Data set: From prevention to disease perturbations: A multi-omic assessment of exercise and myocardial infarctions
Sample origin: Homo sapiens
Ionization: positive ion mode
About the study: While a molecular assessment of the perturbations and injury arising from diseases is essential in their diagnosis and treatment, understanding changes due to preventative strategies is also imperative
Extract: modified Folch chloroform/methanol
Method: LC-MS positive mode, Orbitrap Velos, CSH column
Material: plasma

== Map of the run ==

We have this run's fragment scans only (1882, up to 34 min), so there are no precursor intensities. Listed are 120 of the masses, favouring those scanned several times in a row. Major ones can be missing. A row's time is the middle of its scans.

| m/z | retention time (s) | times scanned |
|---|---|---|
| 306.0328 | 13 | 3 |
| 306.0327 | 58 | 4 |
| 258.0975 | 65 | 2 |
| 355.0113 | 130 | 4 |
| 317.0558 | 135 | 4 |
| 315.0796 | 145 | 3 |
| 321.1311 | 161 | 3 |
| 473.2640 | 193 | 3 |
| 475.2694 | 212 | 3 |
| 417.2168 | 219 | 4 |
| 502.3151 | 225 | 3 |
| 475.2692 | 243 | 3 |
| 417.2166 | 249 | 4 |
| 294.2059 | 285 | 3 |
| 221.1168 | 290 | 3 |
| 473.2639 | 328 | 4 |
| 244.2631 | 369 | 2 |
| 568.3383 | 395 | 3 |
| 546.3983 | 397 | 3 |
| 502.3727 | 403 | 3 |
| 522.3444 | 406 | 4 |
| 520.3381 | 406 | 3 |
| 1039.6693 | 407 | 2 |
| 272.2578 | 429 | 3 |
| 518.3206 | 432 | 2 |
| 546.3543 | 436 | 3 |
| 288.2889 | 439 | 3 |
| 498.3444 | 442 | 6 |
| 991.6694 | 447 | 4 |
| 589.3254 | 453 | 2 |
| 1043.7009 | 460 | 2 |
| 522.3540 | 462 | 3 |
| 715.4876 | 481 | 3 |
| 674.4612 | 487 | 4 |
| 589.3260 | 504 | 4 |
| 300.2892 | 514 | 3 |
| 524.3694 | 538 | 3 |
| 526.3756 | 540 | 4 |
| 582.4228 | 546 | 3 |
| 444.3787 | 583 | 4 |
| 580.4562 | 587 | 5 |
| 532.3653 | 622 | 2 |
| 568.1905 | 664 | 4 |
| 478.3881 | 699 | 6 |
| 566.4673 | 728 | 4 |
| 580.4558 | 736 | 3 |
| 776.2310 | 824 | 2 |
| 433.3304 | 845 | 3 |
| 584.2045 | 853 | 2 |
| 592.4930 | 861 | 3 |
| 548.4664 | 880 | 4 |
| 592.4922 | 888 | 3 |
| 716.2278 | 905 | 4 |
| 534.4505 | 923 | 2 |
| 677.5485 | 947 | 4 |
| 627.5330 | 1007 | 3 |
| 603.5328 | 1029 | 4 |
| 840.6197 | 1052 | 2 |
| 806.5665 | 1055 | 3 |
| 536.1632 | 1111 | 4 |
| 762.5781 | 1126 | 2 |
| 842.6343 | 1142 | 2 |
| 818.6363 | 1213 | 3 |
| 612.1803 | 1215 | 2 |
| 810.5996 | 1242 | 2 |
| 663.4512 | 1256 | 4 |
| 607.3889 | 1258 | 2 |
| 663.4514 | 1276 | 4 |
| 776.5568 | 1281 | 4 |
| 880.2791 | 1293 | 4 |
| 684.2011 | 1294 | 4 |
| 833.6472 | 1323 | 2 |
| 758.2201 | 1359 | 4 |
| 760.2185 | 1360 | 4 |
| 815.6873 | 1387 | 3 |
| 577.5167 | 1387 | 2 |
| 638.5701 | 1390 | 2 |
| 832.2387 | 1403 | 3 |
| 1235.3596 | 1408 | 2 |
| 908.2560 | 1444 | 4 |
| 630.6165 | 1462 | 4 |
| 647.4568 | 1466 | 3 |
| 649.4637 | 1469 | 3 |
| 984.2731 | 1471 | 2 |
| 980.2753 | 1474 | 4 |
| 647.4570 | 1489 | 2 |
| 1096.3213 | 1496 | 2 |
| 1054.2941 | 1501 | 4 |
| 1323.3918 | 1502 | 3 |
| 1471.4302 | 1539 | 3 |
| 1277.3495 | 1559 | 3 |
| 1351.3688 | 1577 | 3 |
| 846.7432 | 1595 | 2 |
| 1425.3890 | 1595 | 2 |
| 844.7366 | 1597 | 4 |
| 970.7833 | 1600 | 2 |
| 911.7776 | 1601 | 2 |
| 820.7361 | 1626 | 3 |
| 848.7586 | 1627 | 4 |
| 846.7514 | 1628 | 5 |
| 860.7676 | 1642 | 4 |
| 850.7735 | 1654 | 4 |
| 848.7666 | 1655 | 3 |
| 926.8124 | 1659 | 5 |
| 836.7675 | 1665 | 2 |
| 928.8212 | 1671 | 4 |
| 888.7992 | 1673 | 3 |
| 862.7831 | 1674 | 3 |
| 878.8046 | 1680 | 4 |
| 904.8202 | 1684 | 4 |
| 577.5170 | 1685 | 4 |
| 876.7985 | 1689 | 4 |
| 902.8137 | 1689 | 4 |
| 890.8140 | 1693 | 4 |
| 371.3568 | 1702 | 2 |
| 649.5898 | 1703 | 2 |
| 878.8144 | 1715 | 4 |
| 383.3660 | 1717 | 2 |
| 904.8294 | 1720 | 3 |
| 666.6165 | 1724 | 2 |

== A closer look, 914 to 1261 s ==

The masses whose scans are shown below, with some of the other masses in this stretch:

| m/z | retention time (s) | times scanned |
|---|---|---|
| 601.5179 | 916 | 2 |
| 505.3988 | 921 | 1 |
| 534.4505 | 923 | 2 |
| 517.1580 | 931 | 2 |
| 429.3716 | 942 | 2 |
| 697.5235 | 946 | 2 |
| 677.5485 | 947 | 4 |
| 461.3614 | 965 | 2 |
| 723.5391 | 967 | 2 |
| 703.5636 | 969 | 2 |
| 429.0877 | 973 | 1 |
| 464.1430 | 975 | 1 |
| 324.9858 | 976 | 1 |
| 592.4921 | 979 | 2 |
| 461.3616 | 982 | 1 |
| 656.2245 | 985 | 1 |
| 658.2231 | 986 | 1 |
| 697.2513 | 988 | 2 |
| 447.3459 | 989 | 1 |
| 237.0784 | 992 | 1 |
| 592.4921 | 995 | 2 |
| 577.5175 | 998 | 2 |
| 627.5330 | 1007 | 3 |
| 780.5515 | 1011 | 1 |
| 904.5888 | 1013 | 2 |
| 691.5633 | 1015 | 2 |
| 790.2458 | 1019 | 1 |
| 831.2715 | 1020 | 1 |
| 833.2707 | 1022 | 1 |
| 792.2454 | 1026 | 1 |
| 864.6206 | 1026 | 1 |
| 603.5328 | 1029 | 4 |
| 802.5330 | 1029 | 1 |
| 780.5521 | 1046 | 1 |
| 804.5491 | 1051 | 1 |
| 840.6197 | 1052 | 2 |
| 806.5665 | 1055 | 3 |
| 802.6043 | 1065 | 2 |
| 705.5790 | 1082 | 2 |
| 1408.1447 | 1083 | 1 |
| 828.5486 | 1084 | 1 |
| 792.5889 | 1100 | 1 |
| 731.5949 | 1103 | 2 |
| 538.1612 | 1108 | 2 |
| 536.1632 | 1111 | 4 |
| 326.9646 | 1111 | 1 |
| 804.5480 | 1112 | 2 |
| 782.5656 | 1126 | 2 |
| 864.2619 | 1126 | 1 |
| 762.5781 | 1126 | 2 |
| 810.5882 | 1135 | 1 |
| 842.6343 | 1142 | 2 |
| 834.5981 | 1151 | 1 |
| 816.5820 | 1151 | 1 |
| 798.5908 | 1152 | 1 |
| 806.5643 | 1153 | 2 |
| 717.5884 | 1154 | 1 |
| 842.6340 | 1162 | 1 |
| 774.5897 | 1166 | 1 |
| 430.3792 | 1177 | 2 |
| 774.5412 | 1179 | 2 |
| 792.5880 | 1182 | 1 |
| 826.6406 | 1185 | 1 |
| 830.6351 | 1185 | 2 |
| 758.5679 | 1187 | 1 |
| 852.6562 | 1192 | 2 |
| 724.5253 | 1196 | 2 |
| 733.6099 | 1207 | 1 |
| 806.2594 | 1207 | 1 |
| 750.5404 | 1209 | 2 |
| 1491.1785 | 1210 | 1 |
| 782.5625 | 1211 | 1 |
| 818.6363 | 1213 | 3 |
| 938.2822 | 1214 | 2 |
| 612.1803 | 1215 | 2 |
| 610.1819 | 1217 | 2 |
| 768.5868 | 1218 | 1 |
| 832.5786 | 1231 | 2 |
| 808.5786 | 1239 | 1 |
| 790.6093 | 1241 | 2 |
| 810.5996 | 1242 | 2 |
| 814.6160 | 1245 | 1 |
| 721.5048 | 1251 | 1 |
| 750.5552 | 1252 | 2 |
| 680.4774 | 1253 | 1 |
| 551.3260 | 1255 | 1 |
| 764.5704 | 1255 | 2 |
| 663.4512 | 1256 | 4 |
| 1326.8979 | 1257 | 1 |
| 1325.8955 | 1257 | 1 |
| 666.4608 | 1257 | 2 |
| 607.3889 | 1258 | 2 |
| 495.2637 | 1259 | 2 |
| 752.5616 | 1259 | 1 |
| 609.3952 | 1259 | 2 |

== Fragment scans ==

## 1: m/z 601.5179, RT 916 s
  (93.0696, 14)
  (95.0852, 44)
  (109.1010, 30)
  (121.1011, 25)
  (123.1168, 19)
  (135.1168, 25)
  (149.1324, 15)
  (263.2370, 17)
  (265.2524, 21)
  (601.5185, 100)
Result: Ion C39H69O4+, likely [M+H-H2O]+ of C39H70O5; structure open.
Fragment ions: 93.0696: C7H9+; 95.0852: C7H11+; 109.1010: C8H13+; 121.1011: C9H13+; 123.1168: C9H15+; 135.1168: C10H15+; 149.1324: C11H17+; 263.2370: C18H31O+; 265.2524: C18H33O+; 601.5185: precursor

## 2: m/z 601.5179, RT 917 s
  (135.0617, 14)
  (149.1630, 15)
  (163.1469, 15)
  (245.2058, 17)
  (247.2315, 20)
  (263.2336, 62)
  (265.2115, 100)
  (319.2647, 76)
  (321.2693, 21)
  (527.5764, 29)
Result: Tentative composition C39H69O4+. This scan alone may not settle the call. Some main peaks are unassigned, so the spectrum may be mixed.

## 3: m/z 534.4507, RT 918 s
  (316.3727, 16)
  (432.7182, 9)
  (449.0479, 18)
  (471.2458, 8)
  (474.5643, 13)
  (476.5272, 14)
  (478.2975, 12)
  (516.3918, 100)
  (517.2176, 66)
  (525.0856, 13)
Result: Tentative composition C33H60NO4+. This scan alone may not settle the call. Some main peaks are unassigned, so the spectrum may be mixed.

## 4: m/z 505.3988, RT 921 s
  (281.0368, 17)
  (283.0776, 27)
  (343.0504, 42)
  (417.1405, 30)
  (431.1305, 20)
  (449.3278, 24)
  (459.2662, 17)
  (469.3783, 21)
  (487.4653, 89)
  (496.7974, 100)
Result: Likely siloxane background ion. This scan alone may not settle the call.

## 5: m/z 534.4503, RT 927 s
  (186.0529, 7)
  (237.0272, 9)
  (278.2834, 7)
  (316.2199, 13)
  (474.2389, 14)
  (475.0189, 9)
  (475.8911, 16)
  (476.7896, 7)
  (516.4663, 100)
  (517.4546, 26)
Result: Tentative composition C33H60NO4+. This scan alone may not settle the call. Some main peaks are unassigned, so the spectrum may be mixed.

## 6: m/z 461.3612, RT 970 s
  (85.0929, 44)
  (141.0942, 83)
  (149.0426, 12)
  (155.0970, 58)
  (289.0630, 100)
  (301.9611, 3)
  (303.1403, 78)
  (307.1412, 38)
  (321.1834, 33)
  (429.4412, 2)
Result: The ion is C29H49O4+. This scan alone may not settle the call. Some main peaks are unassigned, so the spectrum may be mixed.

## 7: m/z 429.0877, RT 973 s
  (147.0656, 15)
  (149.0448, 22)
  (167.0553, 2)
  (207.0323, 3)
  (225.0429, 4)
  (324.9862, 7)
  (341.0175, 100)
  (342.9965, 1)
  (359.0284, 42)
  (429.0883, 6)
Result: Likely siloxane background ion.

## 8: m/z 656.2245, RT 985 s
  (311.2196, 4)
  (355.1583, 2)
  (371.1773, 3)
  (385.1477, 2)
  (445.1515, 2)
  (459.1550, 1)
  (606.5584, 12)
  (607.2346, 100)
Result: Candidate ion formulas, none certain: C38H35NNaO8+ 0.16.

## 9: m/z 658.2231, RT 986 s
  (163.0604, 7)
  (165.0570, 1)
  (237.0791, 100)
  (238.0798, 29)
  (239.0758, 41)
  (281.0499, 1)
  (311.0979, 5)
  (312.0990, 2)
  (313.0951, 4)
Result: Candidate ion formulas, none certain: C31H36N3O13+ 0.09.

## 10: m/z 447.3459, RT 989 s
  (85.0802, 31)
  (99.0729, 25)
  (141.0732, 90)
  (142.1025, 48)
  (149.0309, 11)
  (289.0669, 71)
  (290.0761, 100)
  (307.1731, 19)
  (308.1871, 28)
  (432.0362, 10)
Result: Tentative composition C28H47O4+. This scan alone may not settle the call. Some main peaks are unassigned, so the spectrum may be mixed.

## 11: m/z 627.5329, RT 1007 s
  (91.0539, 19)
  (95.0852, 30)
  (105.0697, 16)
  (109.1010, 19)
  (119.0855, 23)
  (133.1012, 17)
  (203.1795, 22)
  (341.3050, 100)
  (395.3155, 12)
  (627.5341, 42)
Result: Tentative composition C41H71O4+.
Fragment ions: 91.0539: C7H7+; 95.0852: C7H11+; 105.0697: C8H9+; 109.1010: C8H13+; 119.0855: C9H11+; 133.1012: C10H13+; 203.1795: C15H23+; 341.3050: C21H41O3+; 395.3155: C24H43O4+; 627.5341: precursor

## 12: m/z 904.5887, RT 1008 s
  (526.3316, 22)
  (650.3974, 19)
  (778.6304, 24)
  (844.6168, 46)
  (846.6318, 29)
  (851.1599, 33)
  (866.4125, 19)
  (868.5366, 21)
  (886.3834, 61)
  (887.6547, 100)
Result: Tentative composition C47H87NO13P+. Some main peaks are unassigned, so the spectrum may be mixed.

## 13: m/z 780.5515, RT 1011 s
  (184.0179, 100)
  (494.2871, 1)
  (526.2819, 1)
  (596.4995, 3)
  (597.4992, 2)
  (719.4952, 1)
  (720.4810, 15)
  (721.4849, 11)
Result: Tentative composition C44H79NO8P+. This scan alone may not settle the call. Some main peaks are unassigned, so the spectrum may be mixed.

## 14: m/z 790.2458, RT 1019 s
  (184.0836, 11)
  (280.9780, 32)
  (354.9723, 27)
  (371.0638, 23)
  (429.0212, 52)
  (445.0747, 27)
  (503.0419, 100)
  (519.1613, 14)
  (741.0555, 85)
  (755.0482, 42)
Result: Likely siloxane background ion. This scan alone may not settle the call.

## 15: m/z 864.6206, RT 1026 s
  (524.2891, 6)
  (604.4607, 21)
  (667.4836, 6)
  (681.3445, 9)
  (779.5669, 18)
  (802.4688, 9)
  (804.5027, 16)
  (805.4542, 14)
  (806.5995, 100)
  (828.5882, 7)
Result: Tentative composition C46H90NO11S+. This scan alone may not settle the call.

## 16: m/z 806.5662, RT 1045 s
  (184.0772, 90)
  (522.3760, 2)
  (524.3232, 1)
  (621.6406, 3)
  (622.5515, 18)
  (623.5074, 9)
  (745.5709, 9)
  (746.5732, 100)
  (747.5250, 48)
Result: Tentative composition C46H81NO8P+.

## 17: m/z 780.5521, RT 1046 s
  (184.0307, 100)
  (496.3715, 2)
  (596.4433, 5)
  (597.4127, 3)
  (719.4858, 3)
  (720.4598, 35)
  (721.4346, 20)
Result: Tentative composition C44H79NO8P+. Likely class: Glycerophospholipids.
Fragment ions: 596.4433: C34H63NO5P+

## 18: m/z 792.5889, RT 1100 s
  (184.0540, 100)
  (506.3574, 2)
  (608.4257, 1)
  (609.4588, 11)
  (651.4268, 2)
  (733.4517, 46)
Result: Tentative composition C46H83NO7P+.

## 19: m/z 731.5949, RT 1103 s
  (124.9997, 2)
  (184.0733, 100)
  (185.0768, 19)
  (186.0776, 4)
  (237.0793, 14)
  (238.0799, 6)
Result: Tentatively the lipid SM 36:2;O2 (C41H81N2O6P, [M+H]+). What was isolated is the M+2 isotope of that ion.

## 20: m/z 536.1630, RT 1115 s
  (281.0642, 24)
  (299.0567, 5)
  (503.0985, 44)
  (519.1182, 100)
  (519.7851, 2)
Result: Likely siloxane background ion. This scan alone may not settle the call.

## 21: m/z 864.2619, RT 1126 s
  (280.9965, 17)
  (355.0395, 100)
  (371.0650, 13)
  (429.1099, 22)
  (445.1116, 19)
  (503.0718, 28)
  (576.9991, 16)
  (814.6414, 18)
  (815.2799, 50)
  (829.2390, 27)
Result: Likely siloxane background ion. This scan alone may not settle the call.

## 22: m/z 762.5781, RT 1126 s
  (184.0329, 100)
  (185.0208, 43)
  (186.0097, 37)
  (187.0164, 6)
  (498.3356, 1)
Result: Tentative composition C45H81NO6P+.

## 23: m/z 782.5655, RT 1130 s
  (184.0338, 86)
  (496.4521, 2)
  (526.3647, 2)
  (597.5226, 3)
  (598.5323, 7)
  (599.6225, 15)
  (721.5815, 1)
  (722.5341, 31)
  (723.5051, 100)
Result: Tentative composition C44H81NO8P+. Some main peaks are unassigned, so the spectrum may be mixed.

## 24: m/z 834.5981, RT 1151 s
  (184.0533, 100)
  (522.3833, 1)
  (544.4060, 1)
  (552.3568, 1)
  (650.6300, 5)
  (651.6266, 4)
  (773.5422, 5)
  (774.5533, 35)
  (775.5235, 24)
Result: Tentative composition C48H85NO8P+. This scan alone may not settle the call.

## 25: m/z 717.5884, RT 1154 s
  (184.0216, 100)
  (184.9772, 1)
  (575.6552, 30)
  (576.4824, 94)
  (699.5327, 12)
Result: The ion is C40H82N2O6P+. This scan alone may not settle the call. Some main peaks are unassigned, so the spectrum may be mixed.

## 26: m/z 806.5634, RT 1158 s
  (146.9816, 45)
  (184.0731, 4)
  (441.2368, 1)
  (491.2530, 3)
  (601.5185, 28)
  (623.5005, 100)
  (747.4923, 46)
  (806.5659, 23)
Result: Probably PC 36:3, C44H82NO8P, as [M+Na]+.
Fragment ions: 146.9816: C2H5NaO4P+; 747.4923: C41H73NaO8P+ loss of C3H9N; 806.5659: precursor

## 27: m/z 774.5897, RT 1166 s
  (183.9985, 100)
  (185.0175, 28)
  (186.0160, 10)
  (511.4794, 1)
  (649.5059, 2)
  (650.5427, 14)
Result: Tentative composition C43H83NO8P+. What was isolated is the M+2 isotope of that ion.

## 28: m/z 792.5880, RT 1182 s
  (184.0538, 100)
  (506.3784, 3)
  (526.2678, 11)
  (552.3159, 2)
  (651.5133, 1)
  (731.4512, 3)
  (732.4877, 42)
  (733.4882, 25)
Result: Tentative composition C46H83NO7P+. This scan alone may not settle the call.

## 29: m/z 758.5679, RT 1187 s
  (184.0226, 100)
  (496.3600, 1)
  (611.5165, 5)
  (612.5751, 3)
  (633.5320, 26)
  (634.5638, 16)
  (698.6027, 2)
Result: Tentative composition C42H81NO8P+. This scan alone may not settle the call.

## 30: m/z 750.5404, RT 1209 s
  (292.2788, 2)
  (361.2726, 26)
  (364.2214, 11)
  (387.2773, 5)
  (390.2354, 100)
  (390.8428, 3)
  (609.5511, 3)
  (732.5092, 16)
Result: Tentative composition C43H77NO7P+.
Fragment ions: 361.2726: C23H37O3+; 732.5092: C43H73O7P+•

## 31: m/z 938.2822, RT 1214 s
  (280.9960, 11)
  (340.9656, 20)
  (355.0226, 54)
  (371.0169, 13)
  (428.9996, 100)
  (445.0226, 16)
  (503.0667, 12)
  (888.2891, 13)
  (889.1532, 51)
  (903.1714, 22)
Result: Likely siloxane background ion. This scan alone may not settle the call.

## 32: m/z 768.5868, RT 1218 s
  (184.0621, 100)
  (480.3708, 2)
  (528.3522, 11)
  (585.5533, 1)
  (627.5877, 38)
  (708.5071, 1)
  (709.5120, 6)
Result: Tentative composition C44H83NO7P+. This scan alone may not settle the call.

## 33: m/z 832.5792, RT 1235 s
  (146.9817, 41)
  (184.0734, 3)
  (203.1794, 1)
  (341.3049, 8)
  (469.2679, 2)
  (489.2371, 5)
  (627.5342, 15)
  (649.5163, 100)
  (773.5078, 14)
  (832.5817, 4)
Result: Tentatively the lipid PC 38:4 (C46H84NO8P, [M+Na]+).
Fragment ions: 146.9817: C2H5NaO4P+; 341.3049: C21H41O3+; 489.2371: C25H39NaO6P+; 773.5078: C43H75NaO8P+ loss of C3H9N; 832.5817: precursor

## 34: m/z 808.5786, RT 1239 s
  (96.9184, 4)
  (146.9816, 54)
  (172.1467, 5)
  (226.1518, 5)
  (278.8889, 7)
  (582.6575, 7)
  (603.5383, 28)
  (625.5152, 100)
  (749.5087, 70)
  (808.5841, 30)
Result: Tentative composition C44H84NNaO8P+.
Fragment ions: 146.9816: C2H5NaO4P+; 603.5383: C42H69NO+•; 749.5087: C41H75NaO8P+ loss of C3H9N; 808.5841: precursor

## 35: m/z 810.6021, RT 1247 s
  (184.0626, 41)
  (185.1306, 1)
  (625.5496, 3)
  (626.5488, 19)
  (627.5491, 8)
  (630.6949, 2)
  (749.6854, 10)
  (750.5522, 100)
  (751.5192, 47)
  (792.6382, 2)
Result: Ion C46H85NO8P+, likely [M+H]+ of C46H84NO8P; structure open. Likely class: Glycerophospholipids. This scan alone may not settle the call.
Fragment ions: 626.5488: C41H72NO3+; 750.5522: C44H79O7P+•

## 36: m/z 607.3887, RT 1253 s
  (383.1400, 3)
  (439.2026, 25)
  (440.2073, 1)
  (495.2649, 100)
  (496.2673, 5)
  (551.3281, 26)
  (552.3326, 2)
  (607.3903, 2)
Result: Ion C38H56O4P+, likely [M+H]+ of C38H55O4P; structure open. Likely class: Organic phosphoric acids and derivatives.
Possible structures for C38H55O4P [M+H]+ (probability): CC(C)(C)c1ccc(OP(=O)(Oc2ccc(C(C)(C)C)cc2C(C)(C)C)Oc2ccc(C(C)(C)C)cc2C(C)(C)C)cc1 (in silico) 16%; (2-tert-butylphenyl) bis(2,4-ditert-butylphenyl) phosphate, CC(C)(C)c1ccc(OP(=O)(Oc2ccccc2C(C)(C)C)Oc2ccc(C(C)(C)C)cc2C(C)(C)C)c(C(C)(C)C)c1 4%; something else 80%
Fragment ions: 439.2026: C26H32O4P+; 495.2649: C30H40O4P+; 551.3281: C34H48O4P+ loss of C4H8; 607.3903: precursor

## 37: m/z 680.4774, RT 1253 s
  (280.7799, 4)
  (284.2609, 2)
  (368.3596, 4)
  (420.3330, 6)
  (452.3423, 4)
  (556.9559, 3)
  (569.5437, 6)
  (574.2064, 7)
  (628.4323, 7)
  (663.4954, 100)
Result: Tentative composition C42H67NO4P+. This ion alone may not settle the call. Some main peaks are unassigned, so the spectrum may be mixed.

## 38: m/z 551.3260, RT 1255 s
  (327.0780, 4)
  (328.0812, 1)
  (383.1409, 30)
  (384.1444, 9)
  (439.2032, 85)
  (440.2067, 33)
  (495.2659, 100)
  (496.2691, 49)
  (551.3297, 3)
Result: Ion C34H48O4P+, likely [M+H]+ of C34H47O4P; structure open. Likely class: Organic phosphoric acids and derivatives. This scan alone may not settle the call.
Possible structures for C34H47O4P [M+H]+ (probability): bis(2,4-ditert-butylphenyl) phenyl phosphate, CC(C)(C)c1ccc(OP(=O)(Oc2ccccc2)Oc2ccc(C(C)(C)C)cc2C(C)(C)C)c(C(C)(C)C)c1 44%; something else 56%
Fragment ions: 327.0780: C18H16O4P+; 383.1409: C22H24O4P+; 439.2032: C26H32O4P+; 495.2659: C30H40O4P+ loss of C4H8; 551.3297: precursor

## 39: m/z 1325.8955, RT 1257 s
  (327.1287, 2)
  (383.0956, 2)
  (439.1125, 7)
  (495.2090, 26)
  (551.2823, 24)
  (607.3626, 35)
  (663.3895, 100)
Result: The ion is C84H127O8P2+. This ion alone may not settle the call. Some main peaks are unassigned, so the spectrum may be mixed.

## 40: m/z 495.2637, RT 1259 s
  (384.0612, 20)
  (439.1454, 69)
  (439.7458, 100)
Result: The ion is C30H40O4P+. This scan alone may not settle the call. Some main peaks are unassigned, so the spectrum may be mixed.

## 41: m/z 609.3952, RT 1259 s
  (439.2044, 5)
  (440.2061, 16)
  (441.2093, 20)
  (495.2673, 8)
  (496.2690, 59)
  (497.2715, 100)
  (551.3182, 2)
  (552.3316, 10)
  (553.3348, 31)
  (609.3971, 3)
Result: Tentative composition C38H56O4P+. What was isolated is the M+2 isotope of that ion.

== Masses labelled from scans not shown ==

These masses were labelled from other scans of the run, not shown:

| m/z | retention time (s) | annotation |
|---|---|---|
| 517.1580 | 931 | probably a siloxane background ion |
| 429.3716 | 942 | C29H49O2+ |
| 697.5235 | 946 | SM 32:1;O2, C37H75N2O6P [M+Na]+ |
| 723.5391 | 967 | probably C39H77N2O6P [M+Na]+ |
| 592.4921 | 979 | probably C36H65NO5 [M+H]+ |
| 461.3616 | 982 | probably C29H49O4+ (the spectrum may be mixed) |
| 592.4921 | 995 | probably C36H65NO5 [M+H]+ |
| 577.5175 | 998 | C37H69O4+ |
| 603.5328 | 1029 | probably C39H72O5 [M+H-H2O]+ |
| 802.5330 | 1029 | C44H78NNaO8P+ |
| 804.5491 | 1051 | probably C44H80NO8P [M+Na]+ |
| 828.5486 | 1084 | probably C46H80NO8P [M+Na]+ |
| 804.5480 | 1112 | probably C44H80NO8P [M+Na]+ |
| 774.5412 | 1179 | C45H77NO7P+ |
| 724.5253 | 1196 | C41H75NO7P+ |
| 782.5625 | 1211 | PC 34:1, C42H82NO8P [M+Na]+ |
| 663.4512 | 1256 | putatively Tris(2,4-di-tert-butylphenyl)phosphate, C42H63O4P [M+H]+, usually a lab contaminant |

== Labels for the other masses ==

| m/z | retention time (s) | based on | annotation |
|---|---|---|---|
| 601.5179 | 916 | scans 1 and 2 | probably C39H70O5 [M+H-H2O]+ |
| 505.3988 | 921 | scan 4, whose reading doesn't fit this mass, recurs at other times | unknown (perhaps background, or a peak's tail) |
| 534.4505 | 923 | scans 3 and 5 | tentatively C33H60NO4+ (the spectrum may be mixed) |
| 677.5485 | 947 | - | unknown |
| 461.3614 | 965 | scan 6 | probably C29H49O4+ (the spectrum may be mixed) |
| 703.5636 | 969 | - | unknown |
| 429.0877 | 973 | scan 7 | probably a siloxane background ion |
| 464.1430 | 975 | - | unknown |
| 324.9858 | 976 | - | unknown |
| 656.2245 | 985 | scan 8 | unknown |
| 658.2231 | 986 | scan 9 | unknown |
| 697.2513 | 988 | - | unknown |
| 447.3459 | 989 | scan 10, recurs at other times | tentatively C28H47O4+ (the spectrum may be mixed) (perhaps background, or a peak's tail) |
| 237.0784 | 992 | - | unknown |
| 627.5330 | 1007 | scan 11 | tentatively C41H71O4+ |
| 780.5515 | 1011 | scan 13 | tentatively C44H79NO8P+ (the spectrum may be mixed) |
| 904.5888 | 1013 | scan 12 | tentatively C47H87NO13P+ (the spectrum may be mixed) |
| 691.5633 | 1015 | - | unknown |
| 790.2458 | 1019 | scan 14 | probably a siloxane background ion |
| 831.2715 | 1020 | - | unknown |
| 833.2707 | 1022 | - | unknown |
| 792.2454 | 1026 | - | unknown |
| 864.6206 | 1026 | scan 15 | tentatively C46H90NO11S+ |
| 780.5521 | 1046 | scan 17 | tentatively C44H79NO8P+ |
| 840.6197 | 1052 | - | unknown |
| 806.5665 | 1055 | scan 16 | tentatively C46H81NO8P+ |
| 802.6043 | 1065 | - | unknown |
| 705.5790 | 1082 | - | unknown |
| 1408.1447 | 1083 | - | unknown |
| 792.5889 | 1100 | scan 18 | tentatively C46H83NO7P+ |
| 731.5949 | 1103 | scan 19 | perhaps an isotope peak of C41H82N2O6P+ |
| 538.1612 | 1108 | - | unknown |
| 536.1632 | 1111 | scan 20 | probably a siloxane background ion |
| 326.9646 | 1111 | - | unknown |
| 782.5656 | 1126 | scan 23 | tentatively C44H81NO8P+ (the spectrum may be mixed) |
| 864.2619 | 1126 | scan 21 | probably a siloxane background ion |
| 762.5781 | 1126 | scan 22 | tentatively C45H81NO6P+ |
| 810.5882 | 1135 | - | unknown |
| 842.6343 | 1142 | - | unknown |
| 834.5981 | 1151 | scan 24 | tentatively C48H85NO8P+ |
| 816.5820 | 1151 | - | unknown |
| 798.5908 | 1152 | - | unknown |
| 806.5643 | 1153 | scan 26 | likely PC 36:3, C44H82NO8P [M+Na]+ |
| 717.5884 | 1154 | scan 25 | probably C40H82N2O6P+ (the spectrum may be mixed) |
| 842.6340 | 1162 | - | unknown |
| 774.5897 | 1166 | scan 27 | perhaps an isotope peak of C43H83NO8P+ |
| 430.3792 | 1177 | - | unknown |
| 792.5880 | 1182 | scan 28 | tentatively C46H83NO7P+ |
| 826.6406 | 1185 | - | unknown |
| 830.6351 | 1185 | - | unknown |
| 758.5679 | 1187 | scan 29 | tentatively C42H81NO8P+ |
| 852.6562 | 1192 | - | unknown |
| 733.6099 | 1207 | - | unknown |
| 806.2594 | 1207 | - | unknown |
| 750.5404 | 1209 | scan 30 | tentatively C43H77NO7P+ |
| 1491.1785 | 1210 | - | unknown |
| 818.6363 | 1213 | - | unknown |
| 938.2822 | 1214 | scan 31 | probably a siloxane background ion |
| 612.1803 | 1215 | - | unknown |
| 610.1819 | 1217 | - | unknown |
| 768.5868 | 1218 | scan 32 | tentatively C44H83NO7P+ |
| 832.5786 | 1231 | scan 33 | tentatively PC 38:4, C46H84NO8P [M+Na]+ |
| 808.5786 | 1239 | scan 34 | tentatively C44H84NNaO8P+ |
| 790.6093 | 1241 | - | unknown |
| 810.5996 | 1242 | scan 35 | probably C46H84NO8P [M+H]+ |
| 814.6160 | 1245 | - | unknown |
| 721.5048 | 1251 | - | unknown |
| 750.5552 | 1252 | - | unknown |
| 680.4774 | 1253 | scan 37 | tentatively C42H67NO4P+ (the spectrum may be mixed) |
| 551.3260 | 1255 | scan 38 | probably C34H47O4P [M+H]+ |
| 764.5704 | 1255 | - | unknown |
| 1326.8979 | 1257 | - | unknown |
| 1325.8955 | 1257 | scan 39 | probably C84H127O8P2+ (the spectrum may be mixed) |
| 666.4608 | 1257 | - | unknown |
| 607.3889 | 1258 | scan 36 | probably C38H55O4P [M+H]+ |
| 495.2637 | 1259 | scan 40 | probably C30H40O4P+ (the spectrum may be mixed) |
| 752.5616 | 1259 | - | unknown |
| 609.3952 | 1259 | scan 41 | perhaps an isotope peak of C38H56O4P+ |